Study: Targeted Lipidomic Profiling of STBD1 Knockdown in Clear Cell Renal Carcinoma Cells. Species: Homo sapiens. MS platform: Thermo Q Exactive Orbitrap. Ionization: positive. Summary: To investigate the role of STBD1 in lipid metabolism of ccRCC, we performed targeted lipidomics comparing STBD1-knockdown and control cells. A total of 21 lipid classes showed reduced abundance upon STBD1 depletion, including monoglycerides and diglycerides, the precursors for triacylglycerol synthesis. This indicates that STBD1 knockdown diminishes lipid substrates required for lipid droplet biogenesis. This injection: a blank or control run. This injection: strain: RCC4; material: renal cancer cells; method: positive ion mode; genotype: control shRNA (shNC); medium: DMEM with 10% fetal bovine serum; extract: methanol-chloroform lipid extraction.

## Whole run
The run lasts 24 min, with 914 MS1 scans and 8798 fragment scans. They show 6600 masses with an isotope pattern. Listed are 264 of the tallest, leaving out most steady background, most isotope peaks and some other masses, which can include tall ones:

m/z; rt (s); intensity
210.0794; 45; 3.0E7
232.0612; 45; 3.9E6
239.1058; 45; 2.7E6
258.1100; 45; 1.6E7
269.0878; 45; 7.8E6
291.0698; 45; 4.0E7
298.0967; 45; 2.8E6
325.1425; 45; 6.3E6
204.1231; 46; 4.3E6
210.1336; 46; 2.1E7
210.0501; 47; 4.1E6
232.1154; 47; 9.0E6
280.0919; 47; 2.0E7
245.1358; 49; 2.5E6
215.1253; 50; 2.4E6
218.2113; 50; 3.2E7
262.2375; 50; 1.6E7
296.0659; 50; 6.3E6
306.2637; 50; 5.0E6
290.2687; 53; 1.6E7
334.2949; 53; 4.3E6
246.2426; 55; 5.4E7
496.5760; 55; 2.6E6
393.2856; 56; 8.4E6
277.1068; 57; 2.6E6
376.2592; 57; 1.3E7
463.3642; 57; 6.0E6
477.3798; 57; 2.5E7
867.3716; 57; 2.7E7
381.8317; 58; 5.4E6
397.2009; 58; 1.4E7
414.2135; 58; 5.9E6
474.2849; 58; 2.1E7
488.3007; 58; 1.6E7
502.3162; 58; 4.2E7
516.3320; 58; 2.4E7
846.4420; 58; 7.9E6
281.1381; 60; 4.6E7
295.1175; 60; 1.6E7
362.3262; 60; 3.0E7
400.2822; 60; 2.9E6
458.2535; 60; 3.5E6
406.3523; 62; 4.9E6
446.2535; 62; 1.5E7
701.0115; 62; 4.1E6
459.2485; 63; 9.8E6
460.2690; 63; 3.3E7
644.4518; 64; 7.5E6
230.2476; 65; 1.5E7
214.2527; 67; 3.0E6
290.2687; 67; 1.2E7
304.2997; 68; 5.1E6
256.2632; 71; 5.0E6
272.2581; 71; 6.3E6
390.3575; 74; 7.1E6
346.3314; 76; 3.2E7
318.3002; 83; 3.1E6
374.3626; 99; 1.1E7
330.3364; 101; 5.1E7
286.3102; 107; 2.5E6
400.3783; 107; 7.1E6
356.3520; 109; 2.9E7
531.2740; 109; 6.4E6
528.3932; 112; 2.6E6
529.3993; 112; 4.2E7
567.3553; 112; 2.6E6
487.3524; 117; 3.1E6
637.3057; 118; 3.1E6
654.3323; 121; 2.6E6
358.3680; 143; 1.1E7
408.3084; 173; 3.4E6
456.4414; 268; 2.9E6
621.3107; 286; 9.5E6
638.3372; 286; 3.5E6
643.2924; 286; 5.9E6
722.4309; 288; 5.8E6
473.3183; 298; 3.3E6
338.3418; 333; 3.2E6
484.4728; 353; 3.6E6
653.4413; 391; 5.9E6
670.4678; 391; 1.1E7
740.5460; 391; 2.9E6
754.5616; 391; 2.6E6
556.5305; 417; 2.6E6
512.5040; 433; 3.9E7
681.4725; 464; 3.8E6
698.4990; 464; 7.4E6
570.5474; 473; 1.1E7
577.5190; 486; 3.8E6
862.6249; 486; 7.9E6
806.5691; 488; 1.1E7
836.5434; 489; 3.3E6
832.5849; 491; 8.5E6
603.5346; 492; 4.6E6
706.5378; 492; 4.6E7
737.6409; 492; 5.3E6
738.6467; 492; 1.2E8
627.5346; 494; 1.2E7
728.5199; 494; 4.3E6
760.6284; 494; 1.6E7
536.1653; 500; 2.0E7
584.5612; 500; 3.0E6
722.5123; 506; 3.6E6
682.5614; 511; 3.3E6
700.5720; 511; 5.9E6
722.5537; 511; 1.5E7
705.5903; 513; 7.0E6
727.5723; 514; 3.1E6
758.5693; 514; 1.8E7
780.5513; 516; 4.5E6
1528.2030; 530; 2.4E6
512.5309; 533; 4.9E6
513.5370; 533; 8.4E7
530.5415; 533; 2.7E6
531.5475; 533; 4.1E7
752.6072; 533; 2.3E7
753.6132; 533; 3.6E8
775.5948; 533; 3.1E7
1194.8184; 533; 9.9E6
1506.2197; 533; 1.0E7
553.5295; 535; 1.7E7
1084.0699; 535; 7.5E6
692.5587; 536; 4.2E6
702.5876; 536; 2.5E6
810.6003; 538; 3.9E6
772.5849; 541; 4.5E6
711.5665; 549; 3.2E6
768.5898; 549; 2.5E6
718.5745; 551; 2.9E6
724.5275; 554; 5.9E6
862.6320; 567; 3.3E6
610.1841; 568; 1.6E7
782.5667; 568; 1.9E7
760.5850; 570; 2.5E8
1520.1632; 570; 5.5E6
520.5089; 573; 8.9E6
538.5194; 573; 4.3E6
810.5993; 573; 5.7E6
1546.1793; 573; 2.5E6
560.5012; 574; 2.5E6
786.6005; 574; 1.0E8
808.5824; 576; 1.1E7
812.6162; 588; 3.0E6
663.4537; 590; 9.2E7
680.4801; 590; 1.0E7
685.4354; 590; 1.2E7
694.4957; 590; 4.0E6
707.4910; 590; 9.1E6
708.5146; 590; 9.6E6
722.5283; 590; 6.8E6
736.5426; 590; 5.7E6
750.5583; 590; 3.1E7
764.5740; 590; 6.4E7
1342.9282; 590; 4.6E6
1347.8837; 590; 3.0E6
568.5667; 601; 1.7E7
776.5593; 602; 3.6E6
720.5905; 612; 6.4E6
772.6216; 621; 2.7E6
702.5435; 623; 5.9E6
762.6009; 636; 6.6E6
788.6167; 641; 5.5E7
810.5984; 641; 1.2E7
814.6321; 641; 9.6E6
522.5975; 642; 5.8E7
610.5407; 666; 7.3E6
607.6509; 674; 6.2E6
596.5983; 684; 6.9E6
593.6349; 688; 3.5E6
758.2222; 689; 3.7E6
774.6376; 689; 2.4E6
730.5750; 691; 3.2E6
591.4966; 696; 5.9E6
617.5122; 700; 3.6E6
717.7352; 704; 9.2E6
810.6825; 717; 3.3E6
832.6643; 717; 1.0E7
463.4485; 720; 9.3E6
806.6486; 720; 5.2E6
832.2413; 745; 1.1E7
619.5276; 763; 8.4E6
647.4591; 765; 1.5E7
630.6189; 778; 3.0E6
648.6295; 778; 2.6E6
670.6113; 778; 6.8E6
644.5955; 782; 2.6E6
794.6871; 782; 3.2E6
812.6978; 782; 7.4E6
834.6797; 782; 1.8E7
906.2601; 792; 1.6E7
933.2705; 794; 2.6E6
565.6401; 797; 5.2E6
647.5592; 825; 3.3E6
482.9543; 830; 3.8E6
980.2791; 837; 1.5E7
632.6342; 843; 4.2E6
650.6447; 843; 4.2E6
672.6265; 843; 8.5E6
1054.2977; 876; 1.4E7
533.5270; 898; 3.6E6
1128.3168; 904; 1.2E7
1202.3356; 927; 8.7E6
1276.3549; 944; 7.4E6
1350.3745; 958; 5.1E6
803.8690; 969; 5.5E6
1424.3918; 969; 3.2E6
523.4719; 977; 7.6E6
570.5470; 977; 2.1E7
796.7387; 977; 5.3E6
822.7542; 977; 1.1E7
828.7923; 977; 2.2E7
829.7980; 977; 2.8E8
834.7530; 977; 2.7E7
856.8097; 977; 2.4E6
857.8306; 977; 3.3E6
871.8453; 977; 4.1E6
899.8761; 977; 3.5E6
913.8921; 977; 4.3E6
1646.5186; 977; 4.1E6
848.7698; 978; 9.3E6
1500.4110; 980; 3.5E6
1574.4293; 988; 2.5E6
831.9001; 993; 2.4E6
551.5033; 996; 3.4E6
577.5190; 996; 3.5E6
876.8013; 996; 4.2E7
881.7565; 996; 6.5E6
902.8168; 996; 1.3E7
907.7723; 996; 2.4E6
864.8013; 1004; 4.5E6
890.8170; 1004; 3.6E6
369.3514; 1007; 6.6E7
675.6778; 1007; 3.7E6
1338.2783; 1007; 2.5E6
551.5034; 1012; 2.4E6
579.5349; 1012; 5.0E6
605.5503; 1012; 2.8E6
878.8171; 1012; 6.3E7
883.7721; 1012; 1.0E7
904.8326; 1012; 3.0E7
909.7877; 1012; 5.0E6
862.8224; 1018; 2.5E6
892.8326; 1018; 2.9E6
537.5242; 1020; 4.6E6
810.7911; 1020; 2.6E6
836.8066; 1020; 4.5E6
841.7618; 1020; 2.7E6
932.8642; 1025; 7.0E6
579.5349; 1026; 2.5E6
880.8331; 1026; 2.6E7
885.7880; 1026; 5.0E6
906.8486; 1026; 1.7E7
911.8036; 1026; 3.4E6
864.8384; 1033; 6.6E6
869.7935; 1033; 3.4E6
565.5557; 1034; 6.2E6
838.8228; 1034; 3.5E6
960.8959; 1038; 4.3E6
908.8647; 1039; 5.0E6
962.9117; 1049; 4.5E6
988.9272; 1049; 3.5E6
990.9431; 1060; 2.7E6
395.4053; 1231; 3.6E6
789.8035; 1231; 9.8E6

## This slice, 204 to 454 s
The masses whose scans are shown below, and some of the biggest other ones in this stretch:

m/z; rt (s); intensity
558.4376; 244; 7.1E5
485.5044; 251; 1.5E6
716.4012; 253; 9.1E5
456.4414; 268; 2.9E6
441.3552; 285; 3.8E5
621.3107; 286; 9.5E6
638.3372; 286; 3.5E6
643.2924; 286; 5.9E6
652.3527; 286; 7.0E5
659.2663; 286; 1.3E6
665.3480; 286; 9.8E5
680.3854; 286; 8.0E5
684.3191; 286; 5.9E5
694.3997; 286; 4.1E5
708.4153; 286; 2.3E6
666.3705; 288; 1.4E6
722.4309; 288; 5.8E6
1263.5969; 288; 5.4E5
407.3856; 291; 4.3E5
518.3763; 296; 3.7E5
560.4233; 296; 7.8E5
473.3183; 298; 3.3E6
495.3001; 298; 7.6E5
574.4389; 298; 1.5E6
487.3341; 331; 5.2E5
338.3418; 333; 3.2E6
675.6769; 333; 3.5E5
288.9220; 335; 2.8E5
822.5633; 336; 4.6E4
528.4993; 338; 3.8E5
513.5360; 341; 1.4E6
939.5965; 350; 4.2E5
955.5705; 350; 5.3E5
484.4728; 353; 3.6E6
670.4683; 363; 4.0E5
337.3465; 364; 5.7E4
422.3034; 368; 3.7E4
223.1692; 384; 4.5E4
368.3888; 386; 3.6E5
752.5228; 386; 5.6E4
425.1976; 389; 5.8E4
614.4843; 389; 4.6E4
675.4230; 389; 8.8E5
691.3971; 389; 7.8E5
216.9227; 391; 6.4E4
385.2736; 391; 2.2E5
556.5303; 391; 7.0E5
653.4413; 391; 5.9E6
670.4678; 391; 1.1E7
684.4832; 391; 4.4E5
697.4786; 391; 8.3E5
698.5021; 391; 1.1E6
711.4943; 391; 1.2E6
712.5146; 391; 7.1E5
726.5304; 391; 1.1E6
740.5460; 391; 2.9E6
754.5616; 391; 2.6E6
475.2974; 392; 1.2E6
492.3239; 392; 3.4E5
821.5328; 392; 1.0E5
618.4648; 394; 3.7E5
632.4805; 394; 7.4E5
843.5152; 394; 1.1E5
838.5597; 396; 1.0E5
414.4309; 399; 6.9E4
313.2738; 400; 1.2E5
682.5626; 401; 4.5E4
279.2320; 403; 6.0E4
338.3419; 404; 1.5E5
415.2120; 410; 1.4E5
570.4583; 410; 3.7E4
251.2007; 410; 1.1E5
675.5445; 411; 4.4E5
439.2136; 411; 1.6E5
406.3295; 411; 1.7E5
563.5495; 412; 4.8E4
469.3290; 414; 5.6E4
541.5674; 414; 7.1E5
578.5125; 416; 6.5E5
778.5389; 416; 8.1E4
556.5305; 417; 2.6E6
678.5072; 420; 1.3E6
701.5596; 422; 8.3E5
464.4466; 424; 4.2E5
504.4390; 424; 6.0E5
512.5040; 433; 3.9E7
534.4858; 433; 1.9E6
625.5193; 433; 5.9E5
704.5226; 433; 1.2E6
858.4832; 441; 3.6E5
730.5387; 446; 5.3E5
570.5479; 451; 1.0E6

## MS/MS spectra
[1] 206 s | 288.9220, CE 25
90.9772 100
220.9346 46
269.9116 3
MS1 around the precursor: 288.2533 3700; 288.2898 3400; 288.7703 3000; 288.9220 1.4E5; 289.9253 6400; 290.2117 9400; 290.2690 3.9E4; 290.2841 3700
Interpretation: Reads as inorganic or metal-containing ion. Confidence 0.65.

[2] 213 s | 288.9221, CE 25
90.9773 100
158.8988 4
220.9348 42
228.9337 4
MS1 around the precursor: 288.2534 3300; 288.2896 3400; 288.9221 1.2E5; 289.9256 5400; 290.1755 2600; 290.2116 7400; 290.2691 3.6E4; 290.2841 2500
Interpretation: Reads as inorganic or metal-containing ion. Confidence 0.65.

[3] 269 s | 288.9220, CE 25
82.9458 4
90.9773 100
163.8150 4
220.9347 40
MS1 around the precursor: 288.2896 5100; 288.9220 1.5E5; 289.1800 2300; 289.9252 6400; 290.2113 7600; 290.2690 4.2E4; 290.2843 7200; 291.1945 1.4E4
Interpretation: Reads as inorganic or metal-containing ion. Confidence 0.80.

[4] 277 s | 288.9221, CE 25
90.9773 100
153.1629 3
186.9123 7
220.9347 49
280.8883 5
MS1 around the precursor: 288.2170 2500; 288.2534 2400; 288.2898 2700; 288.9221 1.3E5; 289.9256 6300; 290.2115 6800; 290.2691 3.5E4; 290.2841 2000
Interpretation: Reads as inorganic or metal-containing ion. Confidence 0.65.

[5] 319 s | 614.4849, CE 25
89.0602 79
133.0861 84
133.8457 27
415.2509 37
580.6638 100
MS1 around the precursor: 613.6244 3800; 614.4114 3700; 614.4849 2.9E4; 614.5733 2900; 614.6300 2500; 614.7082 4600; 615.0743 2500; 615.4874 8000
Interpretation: Best ion formula, uncertain: C31H68NO10+. A better scan would help confirm this.

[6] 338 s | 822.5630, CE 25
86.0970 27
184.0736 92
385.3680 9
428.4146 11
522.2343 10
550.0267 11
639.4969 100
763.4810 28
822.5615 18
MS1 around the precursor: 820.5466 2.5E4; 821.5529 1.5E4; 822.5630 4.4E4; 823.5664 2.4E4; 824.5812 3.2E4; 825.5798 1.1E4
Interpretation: Best ion formula, uncertain: C44H82NNaO9P+. Confidence 0.85. Class: Glycerophospholipids. This ion alone may not settle the call.
Peaks:
- m/z 822.5615 C44H82NNaO9P+ (precursor)
- m/z 86.0970 C5H12N+

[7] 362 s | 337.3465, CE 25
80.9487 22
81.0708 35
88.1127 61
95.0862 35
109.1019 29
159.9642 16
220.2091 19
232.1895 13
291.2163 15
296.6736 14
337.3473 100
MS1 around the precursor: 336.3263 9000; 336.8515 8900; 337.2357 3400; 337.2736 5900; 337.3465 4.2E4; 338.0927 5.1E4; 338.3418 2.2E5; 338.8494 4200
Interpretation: Fragments with one fitting formula: 109.1019 C8H13+, 95.0862 C7H11+, 88.1127 C5H14N+, 81.0708 C6H9+.

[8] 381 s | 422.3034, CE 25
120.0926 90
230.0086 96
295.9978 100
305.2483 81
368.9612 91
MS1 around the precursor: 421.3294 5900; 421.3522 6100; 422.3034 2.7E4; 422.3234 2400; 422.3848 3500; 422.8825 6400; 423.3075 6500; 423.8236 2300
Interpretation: Best ion formula, uncertain: C23H45KNO3+. This ion alone may not settle the call. Much of the strong signal is not assigned to this ion.

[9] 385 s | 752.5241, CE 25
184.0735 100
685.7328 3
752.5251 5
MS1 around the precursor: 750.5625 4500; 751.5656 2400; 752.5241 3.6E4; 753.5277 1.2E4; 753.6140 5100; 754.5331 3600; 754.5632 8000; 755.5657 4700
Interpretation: Best ion formula, uncertain: C42H75NO8P+. A better scan would help confirm this. Confidence 0.89.
Peaks:
- m/z 752.5251 C42H75NO8P+ (precursor)
- m/z 184.0735 C5H15NO4P+

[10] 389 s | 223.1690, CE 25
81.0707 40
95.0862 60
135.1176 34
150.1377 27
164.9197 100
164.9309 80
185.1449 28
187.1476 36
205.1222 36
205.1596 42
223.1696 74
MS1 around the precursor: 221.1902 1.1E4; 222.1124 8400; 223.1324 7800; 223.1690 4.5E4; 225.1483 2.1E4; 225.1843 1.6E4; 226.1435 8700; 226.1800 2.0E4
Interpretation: Best ion formula, uncertain: C14H23O2+. The call may need more than this one scan.

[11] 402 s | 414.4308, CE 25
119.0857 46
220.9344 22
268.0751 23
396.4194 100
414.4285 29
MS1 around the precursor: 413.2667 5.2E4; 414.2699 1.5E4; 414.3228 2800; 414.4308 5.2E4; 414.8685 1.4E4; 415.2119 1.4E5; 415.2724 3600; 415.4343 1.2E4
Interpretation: Best ion formula, uncertain: C26H56NO2+.

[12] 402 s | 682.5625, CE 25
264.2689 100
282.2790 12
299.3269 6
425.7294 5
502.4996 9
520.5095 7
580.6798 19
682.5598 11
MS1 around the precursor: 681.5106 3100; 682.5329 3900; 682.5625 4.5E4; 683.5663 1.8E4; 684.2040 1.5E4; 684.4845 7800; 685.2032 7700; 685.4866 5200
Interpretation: Ion C40H76NO7+, likely [M+H-H2O]+ of C40H77NO8; structure open. Confidence 0.95.
Peaks:
- m/z 682.5598 C40H76NO7+ (precursor)
- m/z 520.5095 C34H66NO2+ (loss of C6H10O5)
- m/z 502.4996 C34H64NO+ (loss of C6H12O6)
- m/z 264.2689 C18H34N+

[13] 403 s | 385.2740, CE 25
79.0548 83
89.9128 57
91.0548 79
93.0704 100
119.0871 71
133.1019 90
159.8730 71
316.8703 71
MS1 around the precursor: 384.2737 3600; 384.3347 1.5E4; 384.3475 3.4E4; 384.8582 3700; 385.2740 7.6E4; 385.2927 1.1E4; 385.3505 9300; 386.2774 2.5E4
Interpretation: Best ion formula, uncertain: C25H37O3+. May be an in-source fragment. Confidence 0.71.
Peaks:
- m/z 133.1019 C10H13+
- m/z 93.0704 C7H9+
- m/z 91.0548 C7H7+
- m/z 79.0548 C6H7+

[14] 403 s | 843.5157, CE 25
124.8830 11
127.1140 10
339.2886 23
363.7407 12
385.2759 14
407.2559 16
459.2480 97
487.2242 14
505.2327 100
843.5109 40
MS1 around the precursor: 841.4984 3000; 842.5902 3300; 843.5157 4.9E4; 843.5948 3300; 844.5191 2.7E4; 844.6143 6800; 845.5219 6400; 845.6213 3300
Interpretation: The ion is C46H77NaO10P+. Confidence 0.98.
Peaks:
- m/z 843.5109 C46H77NaO10P+ (precursor)
- m/z 487.2242 C25H37NaO6P+
- m/z 407.2559 C18H41NaO6P+
- m/z 385.2759 C25H37O3+
- m/z 339.2886 C19H40NaO3+

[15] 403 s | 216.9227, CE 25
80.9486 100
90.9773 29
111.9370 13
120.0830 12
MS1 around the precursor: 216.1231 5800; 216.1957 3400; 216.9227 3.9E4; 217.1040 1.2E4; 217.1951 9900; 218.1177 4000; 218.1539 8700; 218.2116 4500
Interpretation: Reads as inorganic or metal-containing ion. Confidence 0.65.

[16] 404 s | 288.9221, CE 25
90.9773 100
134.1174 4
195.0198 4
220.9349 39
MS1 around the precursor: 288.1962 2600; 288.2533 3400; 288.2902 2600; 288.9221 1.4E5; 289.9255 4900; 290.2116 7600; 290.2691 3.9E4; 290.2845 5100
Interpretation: Reads as inorganic or metal-containing ion. Confidence 0.65.

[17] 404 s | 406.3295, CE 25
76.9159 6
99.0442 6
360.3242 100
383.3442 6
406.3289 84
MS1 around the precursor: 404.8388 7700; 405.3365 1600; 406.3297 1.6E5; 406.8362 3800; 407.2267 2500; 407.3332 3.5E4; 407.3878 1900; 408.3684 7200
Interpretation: The ion is C23H45NNaO3+. Confidence 0.92.
Candidates for C23H45NO3 [M+Na]+, with the chance of each:
- 0.11 Serinolamide A, CCCCCCCCCCCCCC=CCCC(=O)N(C)C(CO)COC
- 0.03 11-(dodecanoylamino)undecanoic acid, CCCCCCCCCCCC(=O)NCCCCCCCCCCC(=O)O
- 0.86 other
Peaks:
- m/z 406.3289 C23H45NNaO3+ (precursor)
- m/z 360.3242 C22H43NNaO+ (loss of CH2O2)
- m/z 99.0442 C5H7O2+

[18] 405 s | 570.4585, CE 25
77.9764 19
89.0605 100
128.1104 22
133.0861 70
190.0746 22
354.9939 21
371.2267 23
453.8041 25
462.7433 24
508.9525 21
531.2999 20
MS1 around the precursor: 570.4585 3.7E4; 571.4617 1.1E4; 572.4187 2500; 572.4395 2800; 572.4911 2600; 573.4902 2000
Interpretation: Best ion formula, uncertain: C29H64NO9+. A better scan would help confirm this.

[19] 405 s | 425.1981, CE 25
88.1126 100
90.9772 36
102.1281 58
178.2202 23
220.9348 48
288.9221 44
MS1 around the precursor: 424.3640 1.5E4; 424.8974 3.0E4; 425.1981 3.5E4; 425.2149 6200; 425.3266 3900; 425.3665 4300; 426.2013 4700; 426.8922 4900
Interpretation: Fragments with one fitting formula: 102.1281 C6H16N+, 88.1126 C5H14N+. The spectrum may be mixed.

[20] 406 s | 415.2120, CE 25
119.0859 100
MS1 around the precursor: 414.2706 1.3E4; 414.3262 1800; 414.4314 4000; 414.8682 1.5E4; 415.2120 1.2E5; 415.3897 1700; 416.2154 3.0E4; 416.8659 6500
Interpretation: Best ion formula, uncertain: C24H31O6+. Confidence 0.52.
Peaks:
- m/z 119.0859 C9H11+

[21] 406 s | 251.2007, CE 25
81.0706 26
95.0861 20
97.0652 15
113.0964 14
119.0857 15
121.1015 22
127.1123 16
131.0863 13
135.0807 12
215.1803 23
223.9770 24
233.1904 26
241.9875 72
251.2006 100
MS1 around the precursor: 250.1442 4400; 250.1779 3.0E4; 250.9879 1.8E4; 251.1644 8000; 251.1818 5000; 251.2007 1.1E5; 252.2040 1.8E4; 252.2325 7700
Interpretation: The ion is C16H27O2+. Confidence 0.91.
Peaks:
- m/z 251.2006 C16H27O2+ (precursor)
- m/z 233.1904 C16H25O+ (loss of H2O)
- m/z 215.1803 C16H23+ (loss of 2 H2O)
- m/z 135.0807 C9H11O+ (loss of C7H16O)
- m/z 131.0863 C10H11+
- m/z 127.1123 C8H15O+ (loss of C8H12O)
- m/z 121.1015 C9H13+ (loss of C7H14O2)
- m/z 119.0857 C9H11+ (loss of C7H16O2)
- m/z 113.0964 C7H13O+ (loss of C9H14O)
- m/z 97.0652 C6H9O+ (loss of C10H18O)
- m/z 95.0861 C7H11+ (loss of C9H16O2)
- m/z 81.0706 C6H9+ (loss of C10H18O2)

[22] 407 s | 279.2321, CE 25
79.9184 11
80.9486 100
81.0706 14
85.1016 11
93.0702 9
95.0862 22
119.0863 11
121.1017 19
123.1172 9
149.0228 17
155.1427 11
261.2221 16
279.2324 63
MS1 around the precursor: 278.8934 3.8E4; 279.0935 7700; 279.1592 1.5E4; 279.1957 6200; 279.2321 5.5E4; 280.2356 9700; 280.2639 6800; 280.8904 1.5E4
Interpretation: The ion is C18H31O2+. The spectrum may be mixed.

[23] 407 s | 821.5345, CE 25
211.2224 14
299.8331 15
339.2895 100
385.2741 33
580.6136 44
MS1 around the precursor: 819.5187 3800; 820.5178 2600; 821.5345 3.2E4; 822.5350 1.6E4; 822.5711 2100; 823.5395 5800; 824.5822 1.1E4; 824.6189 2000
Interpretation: Elutes with scan 14, and the two masses fit one molecule, C46H77O10P, as [M+Na]+ there and [M+H]+ here. So this ion is probably C46H78O10P+.

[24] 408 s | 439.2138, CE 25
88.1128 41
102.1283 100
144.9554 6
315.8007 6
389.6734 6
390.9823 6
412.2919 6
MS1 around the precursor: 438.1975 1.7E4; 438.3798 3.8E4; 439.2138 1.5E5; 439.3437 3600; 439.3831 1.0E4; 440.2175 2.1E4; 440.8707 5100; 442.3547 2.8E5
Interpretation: Fragments with one fitting formula: 102.1283 C6H16N+, 88.1128 C5H14N+.

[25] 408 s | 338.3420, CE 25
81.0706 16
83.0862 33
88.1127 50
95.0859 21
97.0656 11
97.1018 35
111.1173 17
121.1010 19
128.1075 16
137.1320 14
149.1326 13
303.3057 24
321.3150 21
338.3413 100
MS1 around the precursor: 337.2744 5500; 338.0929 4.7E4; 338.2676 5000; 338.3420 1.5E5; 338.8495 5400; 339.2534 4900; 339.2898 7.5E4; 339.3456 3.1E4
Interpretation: Probably FA 22:1 amide, C22H43NO, as [M+H]+. Confidence 0.80.
Peaks:
- m/z 338.3413 C22H44NO+ (precursor)
- m/z 303.3057 C22H39+ (loss of H2O + NH3)
- m/z 149.1326 C11H17+
- m/z 128.1075 C7H14NO+
- m/z 121.1010 C9H13+
- m/z 111.1173 C8H15+
- m/z 97.1018 C7H13+
- m/z 97.0656 C6H9O+
- m/z 95.0859 C7H11+
- m/z 88.1127 C5H14N+
- m/z 83.0862 C6H11+
- m/z 81.0706 C6H9+

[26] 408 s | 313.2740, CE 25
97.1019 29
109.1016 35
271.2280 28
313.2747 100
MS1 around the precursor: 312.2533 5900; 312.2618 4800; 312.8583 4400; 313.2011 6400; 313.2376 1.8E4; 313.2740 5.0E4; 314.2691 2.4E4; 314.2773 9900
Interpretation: The ion is C19H37O3+. A better scan would help confirm this. Confidence 0.94.
Peaks:
- m/z 313.2747 C19H37O3+ (precursor)
- m/z 271.2280 C16H31O3+ (loss of C3H6)
- m/z 109.1016 C8H13+
- m/z 97.1019 C7H13+

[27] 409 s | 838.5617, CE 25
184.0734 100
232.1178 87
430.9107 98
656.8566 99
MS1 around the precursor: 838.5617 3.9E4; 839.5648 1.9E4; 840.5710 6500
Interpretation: Elutes with scan 14, and together they fit one molecule, C46H77O10P, as [M+Na]+ there and [M+NH4]+ here. That would make the ion C46H81NO10P+.

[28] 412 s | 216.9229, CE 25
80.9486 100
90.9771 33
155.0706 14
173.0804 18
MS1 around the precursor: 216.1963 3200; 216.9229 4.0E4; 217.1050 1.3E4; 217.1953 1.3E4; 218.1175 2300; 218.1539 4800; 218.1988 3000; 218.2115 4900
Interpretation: Probably not a sample metabolite as such: salt cluster ion, C2H2O4ClNa4+. Confidence 0.97.

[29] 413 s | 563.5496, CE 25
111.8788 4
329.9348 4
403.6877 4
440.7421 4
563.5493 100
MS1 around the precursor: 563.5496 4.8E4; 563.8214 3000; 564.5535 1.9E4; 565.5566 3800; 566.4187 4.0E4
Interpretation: Reads as inorganic or metal-containing ion. Confidence 0.65.

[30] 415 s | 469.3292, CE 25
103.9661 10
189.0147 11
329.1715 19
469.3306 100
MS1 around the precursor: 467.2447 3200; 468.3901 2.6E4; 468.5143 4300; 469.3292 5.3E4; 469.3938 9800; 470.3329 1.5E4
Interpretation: Best ion formula, uncertain: C28H46NaO4+.

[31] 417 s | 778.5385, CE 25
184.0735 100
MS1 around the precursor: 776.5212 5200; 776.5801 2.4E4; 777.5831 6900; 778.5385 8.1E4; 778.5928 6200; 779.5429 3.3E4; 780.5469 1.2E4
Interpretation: [M+H]+ of PC 36:6, C44H76NO8P (rule-based lipid annotation).
Peaks:
- m/z 184.0735 C5H15NO4P+

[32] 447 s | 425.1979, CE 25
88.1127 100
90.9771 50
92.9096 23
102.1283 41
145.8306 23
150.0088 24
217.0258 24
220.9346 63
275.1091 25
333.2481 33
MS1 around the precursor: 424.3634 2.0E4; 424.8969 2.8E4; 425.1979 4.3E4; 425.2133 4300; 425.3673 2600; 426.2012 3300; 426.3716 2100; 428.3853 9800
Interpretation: Fragments with one fitting formula: 102.1283 C6H16N+, 88.1127 C5H14N+.

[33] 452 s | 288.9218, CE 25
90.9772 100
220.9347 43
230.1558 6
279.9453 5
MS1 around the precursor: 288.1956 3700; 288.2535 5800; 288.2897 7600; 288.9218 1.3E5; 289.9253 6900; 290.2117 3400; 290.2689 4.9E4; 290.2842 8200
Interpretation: Reads as inorganic or metal-containing ion. Confidence 0.65.

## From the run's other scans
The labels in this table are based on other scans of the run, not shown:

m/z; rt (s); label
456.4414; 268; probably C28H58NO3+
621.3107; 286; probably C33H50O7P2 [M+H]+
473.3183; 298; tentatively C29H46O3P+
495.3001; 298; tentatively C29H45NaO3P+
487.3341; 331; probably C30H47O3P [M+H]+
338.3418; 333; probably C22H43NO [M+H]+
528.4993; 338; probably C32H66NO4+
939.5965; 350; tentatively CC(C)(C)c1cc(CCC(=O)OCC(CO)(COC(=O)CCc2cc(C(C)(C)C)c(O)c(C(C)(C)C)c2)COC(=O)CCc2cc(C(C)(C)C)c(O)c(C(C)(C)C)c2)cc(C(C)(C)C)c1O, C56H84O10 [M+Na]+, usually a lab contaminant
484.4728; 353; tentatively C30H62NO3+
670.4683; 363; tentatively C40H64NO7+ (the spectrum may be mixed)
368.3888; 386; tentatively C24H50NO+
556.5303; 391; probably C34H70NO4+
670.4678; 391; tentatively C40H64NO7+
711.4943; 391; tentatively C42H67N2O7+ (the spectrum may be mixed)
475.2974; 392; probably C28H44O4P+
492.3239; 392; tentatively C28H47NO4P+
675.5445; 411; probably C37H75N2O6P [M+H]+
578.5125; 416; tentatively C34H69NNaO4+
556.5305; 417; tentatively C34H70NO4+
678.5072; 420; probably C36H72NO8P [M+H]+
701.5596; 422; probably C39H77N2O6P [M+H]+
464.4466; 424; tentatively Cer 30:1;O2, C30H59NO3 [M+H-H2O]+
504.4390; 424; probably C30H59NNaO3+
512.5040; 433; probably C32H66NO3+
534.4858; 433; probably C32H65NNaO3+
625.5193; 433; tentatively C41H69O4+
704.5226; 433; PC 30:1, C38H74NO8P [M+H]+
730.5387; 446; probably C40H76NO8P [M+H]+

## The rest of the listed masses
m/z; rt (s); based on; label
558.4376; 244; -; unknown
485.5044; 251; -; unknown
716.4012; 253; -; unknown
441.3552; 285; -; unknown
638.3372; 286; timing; probably [M+NH4]+ of the molecule that gives 621.3107 (C33H50O7P2)
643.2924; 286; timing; probably [M+Na]+ of the molecule that gives 621.3107 (C33H50O7P2)
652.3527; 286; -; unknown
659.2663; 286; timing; probably [M+K]+ of the molecule that gives 621.3107 (C33H50O7P2)
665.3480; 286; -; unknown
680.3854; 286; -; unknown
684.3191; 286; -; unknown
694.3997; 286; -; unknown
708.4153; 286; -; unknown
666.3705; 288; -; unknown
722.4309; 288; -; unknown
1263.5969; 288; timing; probably [2M+Na]+ of the molecule that gives 621.3107 (C33H50O7P2)
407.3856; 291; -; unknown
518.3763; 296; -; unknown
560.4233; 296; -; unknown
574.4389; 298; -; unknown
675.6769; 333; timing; probably [2M+H]+ of the molecule that gives 338.3418 (C22H43NO)
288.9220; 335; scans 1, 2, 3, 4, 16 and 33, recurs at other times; probably an inorganic or metal-containing ion (perhaps background, or a peak's tail)
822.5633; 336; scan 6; tentatively C44H82NNaO9P+
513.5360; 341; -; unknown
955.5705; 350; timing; probably [M+K]+ of the molecule that gives 939.5965 (C56H84O10), usually a lab contaminant
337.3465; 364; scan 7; unknown
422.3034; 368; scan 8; tentatively C23H45KNO3+ (the spectrum may be mixed)
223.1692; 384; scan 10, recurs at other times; tentatively C14H23O2+ (perhaps background, or a peak's tail)
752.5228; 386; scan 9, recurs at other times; tentatively C42H75NO8P+ (perhaps background, or a peak's tail)
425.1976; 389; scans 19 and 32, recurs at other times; unknown (perhaps background, or a peak's tail)
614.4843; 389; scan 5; tentatively C31H68NO10+
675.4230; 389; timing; probably [M+Na]+ of the molecule that gives 670.4678 (tentatively C40H60O7)
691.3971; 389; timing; probably [M+K]+ of the molecule that gives 670.4678 (tentatively C40H60O7)
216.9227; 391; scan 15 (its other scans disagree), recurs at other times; probably an inorganic or metal-containing ion (perhaps background, or a peak's tail)
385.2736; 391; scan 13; tentatively C25H37O3+
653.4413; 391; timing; probably [M+H]+ of the molecule that gives 670.4678 (tentatively C40H60O7)
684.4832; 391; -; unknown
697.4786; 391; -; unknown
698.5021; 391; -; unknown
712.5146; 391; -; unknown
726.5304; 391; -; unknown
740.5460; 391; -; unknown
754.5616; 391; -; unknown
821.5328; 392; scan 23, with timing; probably [M+H]+ of the molecule that gives 843.5152 (C46H77O10P)
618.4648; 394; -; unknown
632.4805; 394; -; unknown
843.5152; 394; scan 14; C46H77NaO10P+, which with 821.5328 and 838.5597 fits [M+Na]+ of C46H77O10P
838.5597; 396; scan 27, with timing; probably [M+NH4]+ of the molecule that gives 843.5152 (C46H77O10P)
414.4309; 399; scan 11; tentatively C26H56NO2+
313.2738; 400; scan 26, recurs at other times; probably C19H37O3+ (perhaps background, or a peak's tail)
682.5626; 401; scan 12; probably C40H77NO8 [M+H-H2O]+
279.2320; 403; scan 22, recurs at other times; probably C18H31O2+ (the spectrum may be mixed) (perhaps background, or a peak's tail)
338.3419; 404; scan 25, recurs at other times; likely FA 22:1 amide, C22H43NO [M+H]+, usually a lab contaminant (perhaps background, or a peak's tail)
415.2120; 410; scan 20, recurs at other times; tentatively C24H31O6+ (perhaps background, or a peak's tail)
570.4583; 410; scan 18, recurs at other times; tentatively C29H64NO9+ (perhaps background, or a peak's tail)
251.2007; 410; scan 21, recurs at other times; C16H27O2+ (perhaps background, or a peak's tail)
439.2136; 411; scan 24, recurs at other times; unknown (perhaps background, or a peak's tail)
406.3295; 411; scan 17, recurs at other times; C23H45NNaO3+ (perhaps background, or a peak's tail)
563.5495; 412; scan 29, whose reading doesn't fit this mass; unknown
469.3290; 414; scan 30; tentatively C28H46NaO4+
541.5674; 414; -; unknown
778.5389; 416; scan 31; PC 36:6, C44H76NO8P [M+H]+
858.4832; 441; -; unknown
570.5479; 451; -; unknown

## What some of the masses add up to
- At 286 s, 5 masses probably come from one molecule, C33H50O7P2: 621.3107 [M+H]+, 643.2924 [M+Na]+, 638.3372 [M+NH4]+, 659.2663 [M+K]+ and 1263.5969 [2M+Na]+.
- At 333 s, 2 masses probably come from one molecule, C22H43NO: 338.3418 [M+H]+ and 675.6769 [2M+H]+.
- At 350 s, 2 masses probably come from one molecule, tentatively CC(C)(C)c1cc(CCC(=O)OCC(CO)(COC(=O)CCc2cc(C(C)(C)C)c(O)c(C(C)(C)C)c2)COC(=O)CCc2cc(C(C)(C)C)c(O)c(C(C)(C)C)c2)cc(C(C)(C)C)c1O (C56H84O10), usually a lab contaminant: 939.5965 [M+Na]+ and 955.5705 [M+K]+.
- At 391 s, 4 masses probably come from one molecule, C40H60O7: 670.4678 [M+NH4]+, 653.4413 [M+H]+, 675.4230 [M+Na]+ and 691.3971 [M+K]+.
- At 394 s, 3 masses probably come from one molecule, C46H77O10P: 843.5152 [M+Na]+, 821.5328 [M+H]+ and 838.5597 [M+NH4]+.